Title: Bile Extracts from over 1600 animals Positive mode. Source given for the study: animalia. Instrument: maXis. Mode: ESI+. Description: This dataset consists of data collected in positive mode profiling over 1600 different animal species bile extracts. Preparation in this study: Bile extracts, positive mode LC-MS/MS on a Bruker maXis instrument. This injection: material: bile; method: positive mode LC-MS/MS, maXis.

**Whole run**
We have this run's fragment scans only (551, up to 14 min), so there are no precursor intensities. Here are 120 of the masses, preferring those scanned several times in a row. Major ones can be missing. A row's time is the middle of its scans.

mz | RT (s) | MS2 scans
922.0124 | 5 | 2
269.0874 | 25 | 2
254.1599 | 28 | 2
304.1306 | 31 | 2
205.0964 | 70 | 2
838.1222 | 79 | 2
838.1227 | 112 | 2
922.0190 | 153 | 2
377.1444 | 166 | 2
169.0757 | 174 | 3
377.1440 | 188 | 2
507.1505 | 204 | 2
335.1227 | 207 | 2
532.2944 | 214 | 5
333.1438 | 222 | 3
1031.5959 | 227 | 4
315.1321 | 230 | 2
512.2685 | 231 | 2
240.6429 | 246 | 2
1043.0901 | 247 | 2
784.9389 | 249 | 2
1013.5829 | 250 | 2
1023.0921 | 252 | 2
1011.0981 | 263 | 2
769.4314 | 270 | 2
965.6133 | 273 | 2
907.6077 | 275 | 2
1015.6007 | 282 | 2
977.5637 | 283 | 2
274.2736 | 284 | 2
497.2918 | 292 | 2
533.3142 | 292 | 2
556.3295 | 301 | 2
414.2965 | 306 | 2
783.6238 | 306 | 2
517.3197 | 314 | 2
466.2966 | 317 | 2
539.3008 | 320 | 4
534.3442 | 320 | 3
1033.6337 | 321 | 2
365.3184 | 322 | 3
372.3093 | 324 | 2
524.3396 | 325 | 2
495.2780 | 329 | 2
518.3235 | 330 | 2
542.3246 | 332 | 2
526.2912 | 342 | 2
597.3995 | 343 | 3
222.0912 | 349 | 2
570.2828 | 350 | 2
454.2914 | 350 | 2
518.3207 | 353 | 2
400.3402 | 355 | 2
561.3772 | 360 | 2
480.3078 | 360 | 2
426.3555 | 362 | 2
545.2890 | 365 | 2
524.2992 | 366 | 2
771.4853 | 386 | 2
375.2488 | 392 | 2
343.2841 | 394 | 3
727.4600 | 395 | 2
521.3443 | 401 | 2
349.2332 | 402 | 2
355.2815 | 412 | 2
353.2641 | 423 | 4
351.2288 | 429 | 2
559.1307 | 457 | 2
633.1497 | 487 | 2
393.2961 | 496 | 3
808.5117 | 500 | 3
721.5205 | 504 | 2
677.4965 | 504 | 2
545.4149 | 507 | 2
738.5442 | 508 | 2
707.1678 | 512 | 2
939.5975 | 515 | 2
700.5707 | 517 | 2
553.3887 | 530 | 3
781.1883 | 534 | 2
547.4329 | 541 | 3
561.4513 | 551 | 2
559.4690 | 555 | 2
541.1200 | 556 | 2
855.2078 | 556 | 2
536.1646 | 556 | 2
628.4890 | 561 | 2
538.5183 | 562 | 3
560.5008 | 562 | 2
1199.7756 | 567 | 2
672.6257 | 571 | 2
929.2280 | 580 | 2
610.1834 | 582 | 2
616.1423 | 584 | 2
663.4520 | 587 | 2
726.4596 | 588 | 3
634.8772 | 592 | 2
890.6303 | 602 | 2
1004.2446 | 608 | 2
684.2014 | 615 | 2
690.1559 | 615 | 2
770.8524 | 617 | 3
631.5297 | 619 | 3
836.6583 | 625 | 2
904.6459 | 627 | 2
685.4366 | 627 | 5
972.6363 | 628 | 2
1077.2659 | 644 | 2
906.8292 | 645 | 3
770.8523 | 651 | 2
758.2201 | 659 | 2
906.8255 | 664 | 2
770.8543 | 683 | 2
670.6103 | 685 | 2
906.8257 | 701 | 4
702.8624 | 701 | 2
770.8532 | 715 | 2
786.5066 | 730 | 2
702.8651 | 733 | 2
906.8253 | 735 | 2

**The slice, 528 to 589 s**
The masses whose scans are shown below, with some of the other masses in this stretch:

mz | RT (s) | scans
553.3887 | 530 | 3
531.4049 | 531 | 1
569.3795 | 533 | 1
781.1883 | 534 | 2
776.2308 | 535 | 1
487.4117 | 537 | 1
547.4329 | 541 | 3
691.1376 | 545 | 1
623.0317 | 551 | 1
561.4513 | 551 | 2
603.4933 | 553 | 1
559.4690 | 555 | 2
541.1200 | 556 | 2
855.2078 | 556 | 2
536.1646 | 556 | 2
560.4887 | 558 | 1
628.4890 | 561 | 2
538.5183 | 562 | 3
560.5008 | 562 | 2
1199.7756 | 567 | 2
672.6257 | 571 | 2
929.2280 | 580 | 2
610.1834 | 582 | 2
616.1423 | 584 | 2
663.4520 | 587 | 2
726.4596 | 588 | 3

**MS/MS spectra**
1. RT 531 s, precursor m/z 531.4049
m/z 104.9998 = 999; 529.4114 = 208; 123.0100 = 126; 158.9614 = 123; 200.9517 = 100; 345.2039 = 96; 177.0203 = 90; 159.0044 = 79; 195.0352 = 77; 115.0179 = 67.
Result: Ion formula probably C30H59O5S+.
Chance of each structure for C30H58O5S [M+H]+: Didodecyl 3,3'-sulphinylbispropionate, CCCCCCCCCCCCOC(=O)CC[S+]([O-])CCC(=O)OCCCCCCCCCCCC: 29% | none of these: 71%
Fragment ions: 177.0203 = C6H9O4S+ | 123.0100 = C3H7O3S+ | 104.9998 = C3H5O2S+

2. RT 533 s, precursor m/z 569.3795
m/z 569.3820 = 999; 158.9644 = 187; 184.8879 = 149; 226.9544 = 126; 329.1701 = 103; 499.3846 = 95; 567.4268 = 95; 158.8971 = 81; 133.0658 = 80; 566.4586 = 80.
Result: Ion formula C33H54NaO6+; adduct and structure open. This ion alone may not settle the call.

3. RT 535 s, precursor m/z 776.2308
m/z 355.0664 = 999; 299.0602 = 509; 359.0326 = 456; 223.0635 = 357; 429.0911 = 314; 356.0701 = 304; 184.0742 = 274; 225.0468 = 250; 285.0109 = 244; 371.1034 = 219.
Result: Likely siloxane background ion.

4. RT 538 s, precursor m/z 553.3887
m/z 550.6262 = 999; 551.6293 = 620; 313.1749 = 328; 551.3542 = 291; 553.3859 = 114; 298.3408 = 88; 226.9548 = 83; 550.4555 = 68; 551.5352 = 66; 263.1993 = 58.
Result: Ion formula probably C30H58NaO5S+. This scan alone may not settle the call. Some main peaks are unassigned, so the spectrum may be mixed.

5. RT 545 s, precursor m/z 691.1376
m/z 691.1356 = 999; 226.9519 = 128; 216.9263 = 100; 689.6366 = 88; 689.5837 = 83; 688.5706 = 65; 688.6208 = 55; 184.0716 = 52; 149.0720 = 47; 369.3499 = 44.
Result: Likely inorganic or metal-containing ion. This scan alone may not settle the call.

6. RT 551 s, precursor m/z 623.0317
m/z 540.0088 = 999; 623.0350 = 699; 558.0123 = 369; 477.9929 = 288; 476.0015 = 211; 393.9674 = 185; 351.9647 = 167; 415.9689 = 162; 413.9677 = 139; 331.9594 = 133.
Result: No formula scored well. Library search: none.

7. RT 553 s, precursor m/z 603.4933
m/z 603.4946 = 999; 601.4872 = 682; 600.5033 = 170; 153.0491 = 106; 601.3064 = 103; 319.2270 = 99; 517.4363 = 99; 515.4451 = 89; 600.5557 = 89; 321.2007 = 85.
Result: Ion formula C36H68NaO5+; adduct and structure open. This scan alone may not settle the call.

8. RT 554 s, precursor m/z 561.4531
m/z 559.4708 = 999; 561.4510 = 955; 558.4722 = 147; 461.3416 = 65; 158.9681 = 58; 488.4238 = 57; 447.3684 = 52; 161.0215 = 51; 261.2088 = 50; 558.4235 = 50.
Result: Ion formula probably C33H62NaO5+. This scan alone may not settle the call.

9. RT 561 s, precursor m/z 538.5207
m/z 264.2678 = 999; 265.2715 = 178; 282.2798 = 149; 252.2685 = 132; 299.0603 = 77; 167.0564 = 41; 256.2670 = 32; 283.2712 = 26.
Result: ceramide; Cer 18:1;O2/16:0; C34H67NO3; [M+H]+.
Fragment ions: 282.2798 = C18H36NO+ | 264.2678 = C18H34N+ | 252.2685 = C17H34N+

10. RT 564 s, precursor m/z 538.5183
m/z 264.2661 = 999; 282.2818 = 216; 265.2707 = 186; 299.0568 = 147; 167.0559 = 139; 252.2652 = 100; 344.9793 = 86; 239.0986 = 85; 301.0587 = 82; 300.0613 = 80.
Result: Fragments are those of a ceramide. Mass fits Cer 18:1;O2/16:0, C34H67NO3, as [M+H]+.
Fragment ions: 264.2661 = C18H34N+

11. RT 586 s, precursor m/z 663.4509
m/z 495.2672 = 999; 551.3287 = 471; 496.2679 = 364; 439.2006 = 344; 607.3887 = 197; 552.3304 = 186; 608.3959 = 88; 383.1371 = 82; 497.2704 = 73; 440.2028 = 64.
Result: [M+H]+, C42H63O4P, CC(C)(C)c1ccc(OP(=O)(Oc2ccc(C(C)(C)C)cc2C(C)(C)C)Oc2ccc(C(C)(C)C)cc2C(C)(C)C)c(C(C)(C)C)c1, Tris(2,4-di-tert-butylphenyl)phosphate [level 2].
Fragment ions: 607.3887 = C38H56O4P+ (loss of C4H8) | 551.3287 = C34H48O4P+ (loss of C8H16) | 495.2672 = C30H40O4P+ (loss of C12H24) | 439.2006 = C26H32O4P+ | 383.1371 = C22H24O4P+

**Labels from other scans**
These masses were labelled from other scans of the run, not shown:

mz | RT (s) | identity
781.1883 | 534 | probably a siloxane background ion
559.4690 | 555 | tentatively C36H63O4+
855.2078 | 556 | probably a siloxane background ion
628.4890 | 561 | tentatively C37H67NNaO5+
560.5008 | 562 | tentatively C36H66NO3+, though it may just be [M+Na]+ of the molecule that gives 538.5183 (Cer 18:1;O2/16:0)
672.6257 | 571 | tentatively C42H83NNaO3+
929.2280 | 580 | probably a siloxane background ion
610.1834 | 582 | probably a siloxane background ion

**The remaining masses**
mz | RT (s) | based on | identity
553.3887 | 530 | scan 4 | tentatively C30H58NaO5S+ (the spectrum may be mixed)
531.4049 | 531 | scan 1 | tentatively C30H59O5S+
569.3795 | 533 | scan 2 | probably C33H54NaO6+
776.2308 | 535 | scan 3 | probably a siloxane background ion
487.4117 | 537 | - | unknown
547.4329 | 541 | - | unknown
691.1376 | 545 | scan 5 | probably an inorganic or metal-containing ion
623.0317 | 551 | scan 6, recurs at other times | unknown (perhaps background, or a peak's tail)
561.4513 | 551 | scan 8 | tentatively C33H62NaO5+
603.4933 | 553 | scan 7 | probably C36H68NaO5+
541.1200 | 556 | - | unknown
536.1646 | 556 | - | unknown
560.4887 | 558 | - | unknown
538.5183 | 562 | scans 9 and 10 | Cer 18:1;O2/16:0, C34H67NO3 [M+H]+
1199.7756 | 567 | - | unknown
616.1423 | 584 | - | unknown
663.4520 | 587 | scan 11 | putatively Tris(2,4-di-tert-butylphenyl)phosphate, C42H63O4P [M+H]+, usually a lab contaminant
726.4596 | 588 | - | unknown